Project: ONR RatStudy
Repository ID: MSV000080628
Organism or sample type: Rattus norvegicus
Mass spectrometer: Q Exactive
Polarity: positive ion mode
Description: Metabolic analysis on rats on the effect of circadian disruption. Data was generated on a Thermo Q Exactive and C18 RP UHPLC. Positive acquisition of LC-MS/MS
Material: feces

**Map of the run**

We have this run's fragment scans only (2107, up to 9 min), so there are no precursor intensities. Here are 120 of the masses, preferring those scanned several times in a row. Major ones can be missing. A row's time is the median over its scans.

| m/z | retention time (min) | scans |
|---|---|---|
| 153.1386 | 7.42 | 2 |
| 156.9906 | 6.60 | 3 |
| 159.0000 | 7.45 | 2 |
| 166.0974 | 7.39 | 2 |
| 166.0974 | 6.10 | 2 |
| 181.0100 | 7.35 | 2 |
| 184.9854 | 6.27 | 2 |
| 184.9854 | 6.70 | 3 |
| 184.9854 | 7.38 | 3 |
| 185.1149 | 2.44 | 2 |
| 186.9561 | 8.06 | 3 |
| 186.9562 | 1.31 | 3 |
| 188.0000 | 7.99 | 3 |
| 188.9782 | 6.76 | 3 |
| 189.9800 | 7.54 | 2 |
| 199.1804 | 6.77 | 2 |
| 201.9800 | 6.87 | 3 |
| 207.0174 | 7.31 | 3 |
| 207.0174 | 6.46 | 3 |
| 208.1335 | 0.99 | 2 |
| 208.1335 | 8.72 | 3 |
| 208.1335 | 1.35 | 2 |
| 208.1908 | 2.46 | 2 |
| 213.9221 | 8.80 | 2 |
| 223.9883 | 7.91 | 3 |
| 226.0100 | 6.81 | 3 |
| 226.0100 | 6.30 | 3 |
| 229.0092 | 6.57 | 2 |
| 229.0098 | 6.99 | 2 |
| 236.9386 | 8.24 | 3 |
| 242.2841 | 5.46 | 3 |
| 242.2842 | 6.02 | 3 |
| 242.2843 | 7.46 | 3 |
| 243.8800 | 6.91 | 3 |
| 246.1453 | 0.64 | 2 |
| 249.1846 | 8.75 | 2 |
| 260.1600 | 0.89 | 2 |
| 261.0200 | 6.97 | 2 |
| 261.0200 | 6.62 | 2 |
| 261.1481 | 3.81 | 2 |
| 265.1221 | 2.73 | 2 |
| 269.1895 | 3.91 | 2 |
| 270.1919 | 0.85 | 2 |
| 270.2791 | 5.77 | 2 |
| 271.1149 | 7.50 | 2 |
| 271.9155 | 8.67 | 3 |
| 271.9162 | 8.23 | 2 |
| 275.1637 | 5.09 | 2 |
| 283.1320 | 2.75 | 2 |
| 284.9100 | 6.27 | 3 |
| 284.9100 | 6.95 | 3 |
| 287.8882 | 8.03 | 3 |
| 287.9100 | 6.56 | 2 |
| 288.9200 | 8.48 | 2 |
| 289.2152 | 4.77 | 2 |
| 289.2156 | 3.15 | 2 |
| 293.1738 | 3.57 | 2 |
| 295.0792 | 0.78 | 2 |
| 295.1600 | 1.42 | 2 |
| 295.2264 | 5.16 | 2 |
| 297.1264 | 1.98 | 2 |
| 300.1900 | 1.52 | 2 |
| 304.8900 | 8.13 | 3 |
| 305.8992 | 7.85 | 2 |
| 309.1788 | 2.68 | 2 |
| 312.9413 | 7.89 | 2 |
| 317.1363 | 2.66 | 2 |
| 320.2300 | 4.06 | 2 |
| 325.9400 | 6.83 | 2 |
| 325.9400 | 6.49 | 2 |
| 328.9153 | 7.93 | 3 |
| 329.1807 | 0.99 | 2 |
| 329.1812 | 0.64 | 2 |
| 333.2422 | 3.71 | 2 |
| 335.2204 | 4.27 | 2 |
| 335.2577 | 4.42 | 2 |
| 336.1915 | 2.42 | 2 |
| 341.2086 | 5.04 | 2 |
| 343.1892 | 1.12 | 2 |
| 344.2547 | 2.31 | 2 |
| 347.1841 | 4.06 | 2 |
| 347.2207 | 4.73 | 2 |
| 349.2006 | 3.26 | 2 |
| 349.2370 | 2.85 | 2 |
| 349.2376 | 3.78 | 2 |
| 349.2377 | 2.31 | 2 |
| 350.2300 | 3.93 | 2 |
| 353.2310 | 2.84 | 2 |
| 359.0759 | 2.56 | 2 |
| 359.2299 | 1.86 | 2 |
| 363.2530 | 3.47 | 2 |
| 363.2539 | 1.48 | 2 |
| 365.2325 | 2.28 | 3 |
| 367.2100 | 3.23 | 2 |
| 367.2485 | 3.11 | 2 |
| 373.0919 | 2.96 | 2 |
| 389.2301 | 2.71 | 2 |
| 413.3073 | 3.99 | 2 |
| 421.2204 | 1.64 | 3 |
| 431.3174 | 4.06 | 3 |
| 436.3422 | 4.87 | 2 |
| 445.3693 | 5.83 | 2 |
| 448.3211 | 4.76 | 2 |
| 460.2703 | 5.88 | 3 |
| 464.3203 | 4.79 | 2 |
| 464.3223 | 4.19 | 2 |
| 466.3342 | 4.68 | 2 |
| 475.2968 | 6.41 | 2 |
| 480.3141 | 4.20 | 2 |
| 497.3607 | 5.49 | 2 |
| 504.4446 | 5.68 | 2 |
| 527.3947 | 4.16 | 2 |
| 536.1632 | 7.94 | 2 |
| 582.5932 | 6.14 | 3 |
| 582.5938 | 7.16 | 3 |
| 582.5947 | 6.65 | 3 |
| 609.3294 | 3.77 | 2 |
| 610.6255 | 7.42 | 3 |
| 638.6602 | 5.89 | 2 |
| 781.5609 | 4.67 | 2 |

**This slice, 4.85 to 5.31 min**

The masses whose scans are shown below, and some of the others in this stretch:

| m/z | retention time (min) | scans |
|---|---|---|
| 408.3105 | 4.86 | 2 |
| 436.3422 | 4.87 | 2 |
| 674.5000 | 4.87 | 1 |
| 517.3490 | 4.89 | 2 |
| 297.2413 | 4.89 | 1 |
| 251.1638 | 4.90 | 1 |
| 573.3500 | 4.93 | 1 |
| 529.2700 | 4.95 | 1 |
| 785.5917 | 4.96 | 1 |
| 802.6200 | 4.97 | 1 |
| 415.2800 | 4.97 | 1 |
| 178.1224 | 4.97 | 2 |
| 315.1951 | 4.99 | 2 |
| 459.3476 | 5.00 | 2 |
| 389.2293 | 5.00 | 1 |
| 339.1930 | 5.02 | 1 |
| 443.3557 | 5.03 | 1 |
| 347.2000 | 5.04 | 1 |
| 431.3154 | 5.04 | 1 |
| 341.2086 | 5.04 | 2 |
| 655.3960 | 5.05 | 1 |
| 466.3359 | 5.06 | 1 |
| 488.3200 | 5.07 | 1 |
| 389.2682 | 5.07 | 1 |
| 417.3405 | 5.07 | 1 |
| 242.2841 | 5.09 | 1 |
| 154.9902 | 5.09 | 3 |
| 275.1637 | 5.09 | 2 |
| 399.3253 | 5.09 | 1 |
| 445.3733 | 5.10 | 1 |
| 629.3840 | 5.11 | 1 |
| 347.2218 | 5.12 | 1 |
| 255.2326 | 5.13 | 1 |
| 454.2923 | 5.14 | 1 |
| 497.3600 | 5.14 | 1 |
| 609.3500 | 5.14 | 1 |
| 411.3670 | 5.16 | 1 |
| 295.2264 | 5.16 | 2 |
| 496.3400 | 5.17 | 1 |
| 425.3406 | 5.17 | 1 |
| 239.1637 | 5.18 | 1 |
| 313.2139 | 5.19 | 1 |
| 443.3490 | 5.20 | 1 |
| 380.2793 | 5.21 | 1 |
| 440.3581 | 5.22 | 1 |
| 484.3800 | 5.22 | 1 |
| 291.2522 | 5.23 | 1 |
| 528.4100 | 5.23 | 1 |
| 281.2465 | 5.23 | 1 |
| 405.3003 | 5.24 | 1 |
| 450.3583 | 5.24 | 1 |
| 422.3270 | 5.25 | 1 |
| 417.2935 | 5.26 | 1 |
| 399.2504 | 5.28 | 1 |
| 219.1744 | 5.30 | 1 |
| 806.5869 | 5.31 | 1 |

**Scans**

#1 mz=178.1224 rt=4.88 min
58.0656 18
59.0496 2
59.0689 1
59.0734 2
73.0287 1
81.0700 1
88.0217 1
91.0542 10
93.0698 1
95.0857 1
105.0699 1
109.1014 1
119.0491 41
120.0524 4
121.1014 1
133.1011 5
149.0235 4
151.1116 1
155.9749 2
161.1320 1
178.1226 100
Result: Composition C11H16NO+; not identified further. (p = 1.00).
Chance of each structure for C11H16NO [M]+: (3-formylphenyl)methyl-trimethylazanium, C[N+](C)(C)Cc1cccc(C=O)c1: 0.31; (2-formylphenyl)methyl-trimethylazanium, C[N+](C)(C)Cc1ccccc1C=O: 0.27; trimethyl(phenacyl)azanium, C[N+](C)(C)CC(=O)c1ccccc1: 0.16; (4-formylphenyl)methyl-trimethylazanium, C[N+](C)(C)Cc1ccc(C=O)cc1: 0.04; none of these: 0.22
Annotated peaks: m/z 178.1226 C11H16NO+ (precursor); m/z 133.1011 C10H13+; m/z 119.0491 C8H7O+; m/z 91.0542 C7H7+; m/z 59.0496 C3H7O+; m/z 58.0656 C3H8N+

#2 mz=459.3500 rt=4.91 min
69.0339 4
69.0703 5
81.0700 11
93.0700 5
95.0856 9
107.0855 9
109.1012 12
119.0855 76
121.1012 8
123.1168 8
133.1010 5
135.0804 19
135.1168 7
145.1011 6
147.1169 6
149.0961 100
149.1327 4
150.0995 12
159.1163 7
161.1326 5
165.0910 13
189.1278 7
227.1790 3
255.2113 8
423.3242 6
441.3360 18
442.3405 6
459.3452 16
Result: Tentative composition C29H47O4+. (p = 0.52).
Annotated peaks: m/z 459.3452 C29H47O4+ (precursor); m/z 441.3360 C29H45O3+; m/z 423.3242 C29H43O2+; m/z 255.2113 C19H27+; m/z 189.1278 C13H17O+; m/z 165.0910 C10H13O2+; m/z 161.1326 C12H17+; m/z 159.1163 C12H15+; m/z 149.0961 C10H13O+; m/z 147.1169 C11H15+; m/z 145.1011 C11H13+; m/z 135.1168 C10H15+; m/z 135.0804 C9H11O+; m/z 133.1010 C10H13+; m/z 123.1168 C9H15+; m/z 121.1012 C9H13+; m/z 119.0855 C9H11+; m/z 109.1012 C8H13+; m/z 107.0855 C8H11+; m/z 95.0856 C7H11+; m/z 93.0700 C7H9+; m/z 81.0700 C6H9+; m/z 69.0703 C5H9+

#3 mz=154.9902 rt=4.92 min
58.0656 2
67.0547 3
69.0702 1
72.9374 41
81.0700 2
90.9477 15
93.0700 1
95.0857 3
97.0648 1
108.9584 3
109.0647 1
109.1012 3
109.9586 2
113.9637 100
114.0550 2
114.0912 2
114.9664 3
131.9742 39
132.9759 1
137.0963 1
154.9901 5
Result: Likely inorganic or metal-containing ion. (p = 0.80)

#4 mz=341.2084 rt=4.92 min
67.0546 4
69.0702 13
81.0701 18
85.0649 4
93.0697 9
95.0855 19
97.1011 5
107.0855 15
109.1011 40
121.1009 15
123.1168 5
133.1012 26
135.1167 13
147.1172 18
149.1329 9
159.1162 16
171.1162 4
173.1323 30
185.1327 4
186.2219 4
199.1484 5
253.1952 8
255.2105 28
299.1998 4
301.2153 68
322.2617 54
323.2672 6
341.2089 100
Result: C20H30NaO3+; most likely C20H30O3 as [M+Na]+. No structure assigned. This ion alone may not settle the call. (p = 0.70).
Annotated peaks: m/z 341.2089 C20H30NaO3+ (precursor); m/z 255.2105 C19H27+; m/z 253.1952 C19H25+; m/z 199.1484 C15H19+; m/z 185.1327 C14H17+; m/z 173.1323 C13H17+; m/z 171.1162 C13H15+; m/z 159.1162 C12H15+; m/z 149.1329 C11H17+; m/z 147.1172 C11H15+; m/z 135.1167 C10H15+; m/z 133.1012 C10H13+; m/z 123.1168 C9H15+; m/z 121.1009 C9H13+; m/z 109.1011 C8H13+; m/z 107.0855 C8H11+; m/z 97.1011 C7H13+; m/z 95.0855 C7H11+; m/z 93.0697 C7H9+; m/z 85.0649 C5H9O+; m/z 81.0701 C6H9+; m/z 69.0702 C5H9+; m/z 67.0546 C5H7+

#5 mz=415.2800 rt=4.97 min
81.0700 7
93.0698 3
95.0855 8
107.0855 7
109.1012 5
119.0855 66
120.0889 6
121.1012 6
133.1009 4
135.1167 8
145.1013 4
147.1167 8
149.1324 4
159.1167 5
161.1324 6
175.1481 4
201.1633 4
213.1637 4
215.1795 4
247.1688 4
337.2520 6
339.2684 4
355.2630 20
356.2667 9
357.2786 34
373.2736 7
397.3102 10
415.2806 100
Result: Tentative composition C24H40NaO4+. (p = 0.72).
Annotated peaks: m/z 415.2806 C24H40NaO4+ (precursor); m/z 339.2684 C24H35O+; m/z 247.1688 C16H23O2+; m/z 215.1795 C16H23+; m/z 213.1637 C16H21+; m/z 201.1633 C15H21+; m/z 175.1481 C13H19+; m/z 161.1324 C12H17+; m/z 159.1167 C12H15+; m/z 149.1324 C11H17+; m/z 147.1167 C11H15+; m/z 145.1013 C11H13+; m/z 135.1167 C10H15+; m/z 133.1009 C10H13+; m/z 121.1012 C9H13+; m/z 119.0855 C9H11+; m/z 109.1012 C8H13+; m/z 107.0855 C8H11+; m/z 95.0855 C7H11+; m/z 93.0698 C7H9+; m/z 81.0700 C6H9+

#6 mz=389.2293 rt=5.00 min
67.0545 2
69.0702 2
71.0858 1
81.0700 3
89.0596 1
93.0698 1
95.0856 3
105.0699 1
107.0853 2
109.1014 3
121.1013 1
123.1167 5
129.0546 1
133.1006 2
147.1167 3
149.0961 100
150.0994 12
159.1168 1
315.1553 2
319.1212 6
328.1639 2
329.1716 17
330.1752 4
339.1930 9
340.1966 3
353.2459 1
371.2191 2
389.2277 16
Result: Tentative composition C21H34NaO5+. This ion alone may not settle the call. (p = 0.60).
Annotated peaks: m/z 389.2277 C21H34NaO5+ (precursor); m/z 329.1716 C18H26NaO4+; m/z 149.0961 C10H13O+; m/z 123.1167 C9H15+

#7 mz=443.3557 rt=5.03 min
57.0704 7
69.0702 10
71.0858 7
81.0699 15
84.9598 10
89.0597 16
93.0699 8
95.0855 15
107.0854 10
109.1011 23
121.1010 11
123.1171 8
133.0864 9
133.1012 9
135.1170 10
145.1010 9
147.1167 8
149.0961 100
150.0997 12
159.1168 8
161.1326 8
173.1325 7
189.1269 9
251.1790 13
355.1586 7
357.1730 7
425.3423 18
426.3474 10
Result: Fragments with one fitting formula: 173.1325 C13H17+, 161.1326 C12H17+, 159.1168 C12H15+, 147.1167 C11H15+, 145.1010 C11H13+, 135.1170 C10H15+, 133.1012 C10H13+, 133.0864 C6H13O3+, 123.1171 C9H15+, 121.1010 C9H13+, 109.1011 C8H13+, 107.0854 C8H11+, 95.0855 C7H11+, 93.0699 C7H9+, 89.0597 C4H9O2+, 81.0699 C6H9+, 71.0858 C5H11+, 69.0702 C5H9+, 57.0704 C4H9+. Often a marker: 89.0597 (polyethylene glycol unit); isomers are possible. Formula candidates: C26H51O3S+ 0.35. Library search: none.

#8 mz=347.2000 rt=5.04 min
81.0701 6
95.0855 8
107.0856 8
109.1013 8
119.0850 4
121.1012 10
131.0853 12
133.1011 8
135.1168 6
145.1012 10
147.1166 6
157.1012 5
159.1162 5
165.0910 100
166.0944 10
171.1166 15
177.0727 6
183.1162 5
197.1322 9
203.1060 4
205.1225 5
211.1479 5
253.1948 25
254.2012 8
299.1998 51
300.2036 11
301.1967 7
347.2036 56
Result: Formula candidates: C24H27O2+ 0.78; C19H32NaO2S+ 0.08. If C24H27O2+: assigned ions: 301.1967 C23H25+, 211.1479 C16H19+, 205.1225 C13H17O2+, 203.1060 C13H15O2+, 197.1322 C15H17+, 183.1162 C14H15+, 171.1166 C13H15+, 165.0910 C10H13O2+, 159.1162 C12H15+, 157.1012 C12H13+, 147.1166 C11H15+, 145.1012 C11H13+, 135.1168 C10H15+, 133.1011 C10H13+, 131.0853 C10H11+, 121.1012 C9H13+, 119.0850 C9H11+, 109.1013 C8H13+, 107.0856 C8H11+, 95.0855 C7H11+, 81.0701 C6H9+. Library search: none.

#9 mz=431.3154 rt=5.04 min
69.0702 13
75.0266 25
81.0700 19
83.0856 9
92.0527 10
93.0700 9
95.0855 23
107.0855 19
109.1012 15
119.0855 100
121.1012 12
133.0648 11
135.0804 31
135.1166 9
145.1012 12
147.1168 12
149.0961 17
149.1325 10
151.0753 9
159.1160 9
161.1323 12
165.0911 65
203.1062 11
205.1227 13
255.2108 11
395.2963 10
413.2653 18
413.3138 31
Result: Tentative composition C27H43O4+. (p = 0.76).
Annotated peaks: m/z 395.2963 C27H39O2+; m/z 255.2108 C19H27+; m/z 205.1227 C13H17O2+; m/z 203.1062 C13H15O2+; m/z 165.0911 C10H13O2+; m/z 161.1323 C12H17+; m/z 159.1160 C12H15+; m/z 151.0753 C9H11O2+; m/z 149.1325 C11H17+; m/z 149.0961 C10H13O+; m/z 147.1168 C11H15+; m/z 145.1012 C11H13+; m/z 135.1166 C10H15+; m/z 135.0804 C9H11O+; m/z 133.0648 C9H9O+; m/z 121.1012 C9H13+; m/z 119.0855 C9H11+; m/z 109.1012 C8H13+; m/z 107.0855 C8H11+; m/z 95.0855 C7H11+; m/z 93.0700 C7H9+; m/z 83.0856 C6H11+; m/z 81.0700 C6H9+; m/z 69.0702 C5H9+

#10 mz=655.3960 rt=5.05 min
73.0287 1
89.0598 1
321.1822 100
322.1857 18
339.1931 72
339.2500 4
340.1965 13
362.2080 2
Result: Tentative composition C40H56NaO6+. (p = 0.75).
Annotated peaks: m/z 321.1822 C20H26NaO2+

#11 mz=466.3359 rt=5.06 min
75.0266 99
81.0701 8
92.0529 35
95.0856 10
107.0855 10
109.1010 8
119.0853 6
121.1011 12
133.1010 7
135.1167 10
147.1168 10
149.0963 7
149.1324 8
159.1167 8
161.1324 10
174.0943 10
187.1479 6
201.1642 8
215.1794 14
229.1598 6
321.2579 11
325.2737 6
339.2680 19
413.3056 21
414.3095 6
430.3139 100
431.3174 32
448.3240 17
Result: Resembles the [M+H]+ spectrum of Met-HDCA (CSCCC(NC(=O)CCC(C)C1CCC2C3CC(O)C4CC(O)CCC4(C)C3CCC12C)C(=O)O, m/z 524.3404); the precursor differs by -C2H2O2. That gives C27H47NO3S ([M+H]+). The formula is firmer than the structure.
Annotated peaks: m/z 448.3240 C27H46NO2S+; m/z 430.3139 C27H44NOS+; m/z 339.2680 C24H35O+; m/z 321.2579 C24H33+; m/z 229.1598 C16H21O+; m/z 215.1794 C16H23+; m/z 201.1642 C15H21+; m/z 187.1479 C14H19+; m/z 174.0943 C8H16NOS+; m/z 161.1324 C12H17+; m/z 159.1167 C12H15+; m/z 149.1324 C11H17+; m/z 147.1168 C11H15+; m/z 135.1167 C10H15+; m/z 133.1010 C10H13+; m/z 121.1011 C9H13+; m/z 119.0853 C9H11+; m/z 109.1010 C8H13+; m/z 107.0855 C8H11+; m/z 95.0856 C7H11+; m/z 92.0529 C3H10NS+; m/z 81.0701 C6H9+; m/z 75.0266 C3H7S+

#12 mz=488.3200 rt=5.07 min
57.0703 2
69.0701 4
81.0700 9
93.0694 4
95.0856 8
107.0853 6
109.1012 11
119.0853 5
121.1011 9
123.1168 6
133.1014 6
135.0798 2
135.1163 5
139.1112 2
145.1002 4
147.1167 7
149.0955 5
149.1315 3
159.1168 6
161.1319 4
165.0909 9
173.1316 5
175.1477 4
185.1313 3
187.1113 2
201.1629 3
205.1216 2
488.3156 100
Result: Elutes with scan 11, and together they fit one molecule, C27H47NO3S, as [M+H]+ there and [M+Na]+ here. So this ion is probably C27H47NNaO3S+.
Annotated peaks: m/z 488.3156 C27H47NNaO3S+ (precursor); m/z 205.1216 C13H17O2+; m/z 201.1629 C15H21+; m/z 187.1113 C13H15O+; m/z 175.1477 C13H19+; m/z 173.1316 C13H17+; m/z 165.0909 C10H13O2+; m/z 161.1319 C12H17+; m/z 159.1168 C12H15+; m/z 149.1315 C11H17+; m/z 149.0955 C10H13O+; m/z 147.1167 C11H15+; m/z 145.1002 C11H13+; m/z 139.1112 C9H15O+; m/z 135.1163 C10H15+; m/z 135.0798 C9H11O+; m/z 133.1014 C10H13+; m/z 123.1168 C9H15+; m/z 121.1011 C9H13+; m/z 119.0853 C9H11+; m/z 109.1012 C8H13+; m/z 107.0853 C8H11+; m/z 95.0856 C7H11+; m/z 93.0694 C7H9+; m/z 81.0700 C6H9+; m/z 69.0701 C5H9+; m/z 57.0703 C4H9+

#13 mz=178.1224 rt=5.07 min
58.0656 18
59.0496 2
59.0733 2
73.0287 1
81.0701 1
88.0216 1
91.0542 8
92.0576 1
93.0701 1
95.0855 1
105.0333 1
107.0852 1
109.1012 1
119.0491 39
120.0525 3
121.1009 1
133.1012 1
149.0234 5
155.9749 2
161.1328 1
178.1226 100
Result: Composition C11H16NO+; not identified further. (p = 1.00).
Chance of each structure for C11H16NO [M]+: (3-formylphenyl)methyl-trimethylazanium, C[N+](C)(C)Cc1cccc(C=O)c1: 0.31; (2-formylphenyl)methyl-trimethylazanium, C[N+](C)(C)Cc1ccccc1C=O: 0.27; trimethyl(phenacyl)azanium, C[N+](C)(C)CC(=O)c1ccccc1: 0.16; (4-formylphenyl)methyl-trimethylazanium, C[N+](C)(C)Cc1ccc(C=O)cc1: 0.04; none of these: 0.22
Annotated peaks: m/z 178.1226 C11H16NO+ (precursor); m/z 119.0491 C8H7O+; m/z 91.0542 C7H7+; m/z 59.0496 C3H7O+; m/z 58.0656 C3H8N+

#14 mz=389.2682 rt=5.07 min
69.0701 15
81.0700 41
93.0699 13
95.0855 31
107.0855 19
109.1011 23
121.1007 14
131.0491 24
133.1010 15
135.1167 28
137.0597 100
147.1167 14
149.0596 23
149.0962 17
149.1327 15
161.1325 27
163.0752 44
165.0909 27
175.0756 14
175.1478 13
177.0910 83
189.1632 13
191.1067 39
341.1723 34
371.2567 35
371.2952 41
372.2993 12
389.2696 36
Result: Composition C24H37O4+; not identified further. (p = 0.99).
Annotated peaks: m/z 389.2696 C24H37O4+ (precursor); m/z 371.2567 C24H35O3+; m/z 191.1067 C12H15O2+; m/z 189.1632 C14H21+; m/z 177.0910 C11H13O2+; m/z 175.1478 C13H19+; m/z 175.0756 C11H11O2+; m/z 165.0909 C10H13O2+; m/z 163.0752 C10H11O2+; m/z 161.1325 C12H17+; m/z 149.1327 C11H17+; m/z 149.0962 C10H13O+; m/z 149.0596 C9H9O2+; m/z 147.1167 C11H15+; m/z 137.0597 C8H9O2+; m/z 135.1167 C10H15+; m/z 133.1010 C10H13+; m/z 131.0491 C9H7O+; m/z 121.1007 C9H13+; m/z 109.1011 C8H13+; m/z 107.0855 C8H11+; m/z 95.0855 C7H11+; m/z 93.0699 C7H9+; m/z 81.0700 C6H9+; m/z 69.0701 C5H9+

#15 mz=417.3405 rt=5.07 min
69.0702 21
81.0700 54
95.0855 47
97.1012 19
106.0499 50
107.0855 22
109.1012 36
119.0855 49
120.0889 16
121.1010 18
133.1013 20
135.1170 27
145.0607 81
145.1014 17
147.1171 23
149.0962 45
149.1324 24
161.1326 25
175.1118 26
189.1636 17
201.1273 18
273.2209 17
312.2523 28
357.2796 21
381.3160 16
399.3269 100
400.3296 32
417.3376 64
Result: Fragments with one fitting formula: 161.1326 C12H17+, 149.1324 C11H17+, 147.1171 C11H15+, 145.1014 C11H13+, 135.1170 C10H15+, 133.1013 C10H13+, 121.1010 C9H13+, 119.0855 C9H11+, 109.1012 C8H13+, 107.0855 C8H11+, 106.0499 C3H8NO3+, 97.1012 C7H13+, 95.0855 C7H11+, 81.0700 C6H9+, 69.0702 C5H9+. Formula: undetermined. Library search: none.

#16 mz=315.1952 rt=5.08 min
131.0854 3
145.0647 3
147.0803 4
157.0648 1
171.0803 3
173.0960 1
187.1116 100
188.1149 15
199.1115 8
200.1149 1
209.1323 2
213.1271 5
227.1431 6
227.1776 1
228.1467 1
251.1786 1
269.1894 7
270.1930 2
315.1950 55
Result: [M+H]+ of 1,4a-dimethyl-9-oxo-7-propan-2-yl-3,4,10,10a-tetrahydro-2H-phenanthrene-1-carboxylic acid (C20H26O3); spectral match. CC(C)c1ccc2c(c1)C(=O)CC1C(C)(C(=O)O)CCCC21C. Belongs to Lipids and lipid-like molecules > Prenol lipids.
Annotated peaks: m/z 315.1950 C20H27O3+ (precursor); m/z 269.1894 C19H25O+; m/z 251.1786 C19H23+; m/z 227.1431 C16H19O+; m/z 213.1271 C15H17O+; m/z 209.1323 C16H17+; m/z 199.1115 C14H15O+; m/z 187.1116 C13H15O+; m/z 173.0960 C12H13O+; m/z 171.0803 C12H11O+; m/z 157.0648 C11H9O+; m/z 147.0803 C10H11O+; m/z 145.0647 C10H9O+; m/z 131.0854 C10H11+

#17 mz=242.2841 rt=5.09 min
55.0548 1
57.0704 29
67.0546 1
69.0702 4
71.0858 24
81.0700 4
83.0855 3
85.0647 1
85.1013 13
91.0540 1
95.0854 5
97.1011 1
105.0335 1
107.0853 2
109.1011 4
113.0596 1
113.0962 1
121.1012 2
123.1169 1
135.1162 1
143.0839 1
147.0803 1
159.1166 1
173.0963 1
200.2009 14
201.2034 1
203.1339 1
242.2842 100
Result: Composition C16H36N+; not identified further. (p = 1.00). Class: Organonitrogen compounds.
Annotated peaks: m/z 242.2842 C16H36N+ (precursor); m/z 97.1011 C7H13+; m/z 85.1013 C6H13+; m/z 83.0855 C6H11+; m/z 71.0858 C5H11+; m/z 69.0702 C5H9+; m/z 57.0704 C4H9+

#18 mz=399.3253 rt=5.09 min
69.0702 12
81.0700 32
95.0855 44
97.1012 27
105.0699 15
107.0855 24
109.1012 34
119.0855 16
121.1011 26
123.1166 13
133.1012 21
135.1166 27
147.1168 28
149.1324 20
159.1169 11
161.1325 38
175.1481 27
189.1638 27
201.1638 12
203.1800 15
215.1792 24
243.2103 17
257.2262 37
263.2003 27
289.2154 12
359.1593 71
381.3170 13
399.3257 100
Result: Composition C27H43O2+; not identified further. This scan alone may not settle the call. (p = 0.96).
Annotated peaks: m/z 399.3257 C27H43O2+ (precursor); m/z 381.3170 C27H41O+; m/z 289.2154 C19H29O2+; m/z 263.2003 C17H27O2+; m/z 257.2262 C19H29+; m/z 243.2103 C18H27+; m/z 215.1792 C16H23+; m/z 203.1800 C15H23+; m/z 201.1638 C15H21+; m/z 189.1638 C14H21+; m/z 175.1481 C13H19+; m/z 161.1325 C12H17+; m/z 159.1169 C12H15+; m/z 149.1324 C11H17+; m/z 147.1168 C11H15+; m/z 135.1166 C10H15+; m/z 133.1012 C10H13+; m/z 123.1166 C9H15+; m/z 121.1011 C9H13+; m/z 119.0855 C9H11+; m/z 109.1012 C8H13+; m/z 107.0855 C8H11+; m/z 105.0699 C8H9+; m/z 97.1012 C7H13+; m/z 95.0855 C7H11+; m/z 81.0700 C6H9+; m/z 69.0702 C5H9+

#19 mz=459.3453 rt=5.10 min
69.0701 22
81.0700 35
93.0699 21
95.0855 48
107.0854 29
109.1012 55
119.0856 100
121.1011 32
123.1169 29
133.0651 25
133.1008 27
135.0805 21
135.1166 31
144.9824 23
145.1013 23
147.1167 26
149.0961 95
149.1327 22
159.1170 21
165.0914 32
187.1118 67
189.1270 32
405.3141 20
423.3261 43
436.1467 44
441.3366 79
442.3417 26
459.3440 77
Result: Tentative composition C29H47O4+. (p = 0.52).
Annotated peaks: m/z 459.3440 C29H47O4+ (precursor); m/z 441.3366 C29H45O3+; m/z 423.3261 C29H43O2+; m/z 405.3141 C29H41O+; m/z 189.1270 C13H17O+; m/z 187.1118 C13H15O+; m/z 165.0914 C10H13O2+; m/z 159.1170 C12H15+; m/z 149.1327 C11H17+; m/z 149.0961 C10H13O+; m/z 147.1167 C11H15+; m/z 145.1013 C11H13+; m/z 135.1166 C10H15+; m/z 135.0805 C9H11O+; m/z 133.1008 C10H13+; m/z 133.0651 C9H9O+; m/z 123.1169 C9H15+; m/z 121.1011 C9H13+; m/z 119.0856 C9H11+; m/z 109.1012 C8H13+; m/z 107.0854 C8H11+; m/z 95.0855 C7H11+; m/z 93.0699 C7H9+; m/z 81.0700 C6H9+; m/z 69.0701 C5H9+

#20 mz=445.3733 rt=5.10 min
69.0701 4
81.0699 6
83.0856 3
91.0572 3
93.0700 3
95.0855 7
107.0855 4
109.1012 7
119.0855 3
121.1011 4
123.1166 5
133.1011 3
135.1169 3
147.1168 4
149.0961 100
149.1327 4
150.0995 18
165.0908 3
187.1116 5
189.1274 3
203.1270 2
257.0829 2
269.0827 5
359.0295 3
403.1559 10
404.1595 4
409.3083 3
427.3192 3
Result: Fragments with one fitting formula: 123.1166 C9H15+, 109.1012 C8H13+, 95.0855 C7H11+, 81.0699 C6H9+. Formula: undetermined. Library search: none.

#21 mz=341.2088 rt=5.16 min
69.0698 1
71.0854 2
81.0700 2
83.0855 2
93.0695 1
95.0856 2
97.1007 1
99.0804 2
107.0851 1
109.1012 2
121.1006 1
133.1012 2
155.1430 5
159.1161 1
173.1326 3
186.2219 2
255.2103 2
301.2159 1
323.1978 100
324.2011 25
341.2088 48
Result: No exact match. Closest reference: 9-hydroxy-7-(2-hydroxypropan-2-yl)-1,4a-dimethyl-2,3,4,9,10,10a-hexahydrophenanthrene-1-carboxylic acid, CC(C)(O)c1ccc2c(c1)C(O)CC1C(C)(C(=O)O)CCCC21C ([M+Na]+ 355.1880), shifted by -13.9793 (+H2 -O). So [M+Na]+ of C20H30O3. The formula is firmer than the structure.
Annotated peaks: m/z 341.2088 C20H30NaO3+ (precursor); m/z 323.1978 C20H28NaO2+; m/z 173.1326 C13H17+; m/z 159.1161 C12H15+; m/z 133.1012 C10H13+; m/z 121.1006 C9H13+; m/z 109.1012 C8H13+; m/z 107.0851 C8H11+; m/z 99.0804 C6H11O+; m/z 97.1007 C7H13+; m/z 95.0856 C7H11+; m/z 93.0695 C7H9+; m/z 83.0855 C6H11+; m/z 81.0700 C6H9+; m/z 69.0698 C5H9+

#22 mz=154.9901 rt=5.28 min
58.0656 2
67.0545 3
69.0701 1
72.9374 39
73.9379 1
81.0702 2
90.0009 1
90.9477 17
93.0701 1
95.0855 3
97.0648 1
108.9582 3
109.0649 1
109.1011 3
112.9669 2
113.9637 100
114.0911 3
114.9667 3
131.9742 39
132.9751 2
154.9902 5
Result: Likely inorganic or metal-containing ion. (p = 0.80)

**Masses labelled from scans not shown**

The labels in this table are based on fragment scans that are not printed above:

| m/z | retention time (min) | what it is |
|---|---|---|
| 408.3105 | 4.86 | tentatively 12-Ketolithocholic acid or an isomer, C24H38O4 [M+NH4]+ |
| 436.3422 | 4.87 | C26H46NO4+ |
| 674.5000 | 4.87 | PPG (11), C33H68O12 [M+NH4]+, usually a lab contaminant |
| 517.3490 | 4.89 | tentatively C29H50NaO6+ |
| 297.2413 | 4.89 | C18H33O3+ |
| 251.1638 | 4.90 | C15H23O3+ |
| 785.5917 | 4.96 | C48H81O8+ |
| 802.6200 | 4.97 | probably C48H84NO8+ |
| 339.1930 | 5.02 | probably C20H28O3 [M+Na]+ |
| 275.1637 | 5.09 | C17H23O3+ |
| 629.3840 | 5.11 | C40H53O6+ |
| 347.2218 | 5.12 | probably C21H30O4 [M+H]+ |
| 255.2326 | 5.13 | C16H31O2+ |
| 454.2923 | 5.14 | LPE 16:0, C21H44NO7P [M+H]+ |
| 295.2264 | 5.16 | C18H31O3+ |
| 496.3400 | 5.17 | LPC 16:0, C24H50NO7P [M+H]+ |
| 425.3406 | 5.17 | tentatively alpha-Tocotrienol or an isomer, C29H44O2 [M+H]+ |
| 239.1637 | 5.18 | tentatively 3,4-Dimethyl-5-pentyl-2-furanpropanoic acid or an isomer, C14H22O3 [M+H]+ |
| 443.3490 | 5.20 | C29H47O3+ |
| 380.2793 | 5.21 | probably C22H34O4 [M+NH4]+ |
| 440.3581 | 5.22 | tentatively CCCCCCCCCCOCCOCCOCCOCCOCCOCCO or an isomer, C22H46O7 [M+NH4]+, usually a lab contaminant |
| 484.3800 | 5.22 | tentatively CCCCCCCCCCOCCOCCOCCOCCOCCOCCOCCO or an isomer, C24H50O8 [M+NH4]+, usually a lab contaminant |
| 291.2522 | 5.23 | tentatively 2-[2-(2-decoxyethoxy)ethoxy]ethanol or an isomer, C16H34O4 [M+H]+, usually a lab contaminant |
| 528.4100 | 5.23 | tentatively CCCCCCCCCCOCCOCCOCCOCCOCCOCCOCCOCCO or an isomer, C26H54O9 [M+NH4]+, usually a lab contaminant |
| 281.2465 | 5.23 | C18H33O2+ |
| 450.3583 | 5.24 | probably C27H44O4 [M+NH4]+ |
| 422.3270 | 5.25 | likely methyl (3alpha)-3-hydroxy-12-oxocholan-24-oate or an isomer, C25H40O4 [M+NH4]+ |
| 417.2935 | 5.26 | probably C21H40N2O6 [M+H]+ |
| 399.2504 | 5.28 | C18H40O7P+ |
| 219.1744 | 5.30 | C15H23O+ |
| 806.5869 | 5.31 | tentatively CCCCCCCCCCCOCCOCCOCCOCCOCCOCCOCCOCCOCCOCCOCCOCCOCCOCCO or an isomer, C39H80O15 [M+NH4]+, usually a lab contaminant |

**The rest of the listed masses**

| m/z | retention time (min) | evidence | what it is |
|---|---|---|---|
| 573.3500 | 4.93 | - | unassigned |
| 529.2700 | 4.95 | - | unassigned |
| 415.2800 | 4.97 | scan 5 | tentatively C24H40NaO4+ |
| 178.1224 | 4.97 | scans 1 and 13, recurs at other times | C11H16NO+ (perhaps background, or a peak's tail) |
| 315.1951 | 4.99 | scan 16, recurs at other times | putatively 1,4a-dimethyl-9-oxo-7-propan-2-yl-3,4,10,10a-tetrahydro-2H-phenanthrene-1-carboxylic acid, C20H26O3 [M+H]+ (perhaps background, or a peak's tail) |
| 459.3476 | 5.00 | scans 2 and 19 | tentatively C29H47O4+ |
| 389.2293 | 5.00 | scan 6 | tentatively C21H34NaO5+ |
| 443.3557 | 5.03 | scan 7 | unassigned |
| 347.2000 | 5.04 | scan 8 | unassigned |
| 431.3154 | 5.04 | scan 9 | tentatively C27H43O4+ |
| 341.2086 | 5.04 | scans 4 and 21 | probably C20H30O3 [M+Na]+ |
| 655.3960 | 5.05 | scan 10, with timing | probably [2M+Na]+ of the molecule that gives 339.1930 (C20H28O3) |
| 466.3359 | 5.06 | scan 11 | probably C27H47NO3S [M+H]+ |
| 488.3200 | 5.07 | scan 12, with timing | probably [M+Na]+ of the molecule that gives 466.3359 (C27H47NO3S) |
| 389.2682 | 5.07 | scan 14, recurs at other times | C24H37O4+ (perhaps background, or a peak's tail) |
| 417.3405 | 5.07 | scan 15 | unassigned |
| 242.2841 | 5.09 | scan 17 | C16H36N+ |
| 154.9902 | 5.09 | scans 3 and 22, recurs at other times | probably an inorganic or metal-containing ion (perhaps background, or a peak's tail) |
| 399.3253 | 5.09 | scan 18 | probably C27H43O2+ |
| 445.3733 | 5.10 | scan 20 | unassigned |
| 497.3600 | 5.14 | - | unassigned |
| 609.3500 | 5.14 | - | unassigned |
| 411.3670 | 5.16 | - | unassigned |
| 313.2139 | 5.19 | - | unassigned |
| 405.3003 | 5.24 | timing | probably [M+H]+ of the molecule that gives 422.3270 (C25H40O4) |

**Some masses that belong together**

- At 5.02 min, 2 masses probably come from one molecule, C20H28O3: 339.1930 [M+Na]+ and 655.3960 [2M+Na]+.
- At 5.06 min, 2 masses probably come from one molecule, C27H47NO3S: 466.3359 [M+H]+ and 488.3200 [M+Na]+.
- At 5.25 min, 2 masses probably come from one molecule, likely methyl (3alpha)-3-hydroxy-12-oxocholan-24-oate or an isomer (C25H40O4): 422.3270 [M+NH4]+ and 405.3003 [M+H]+.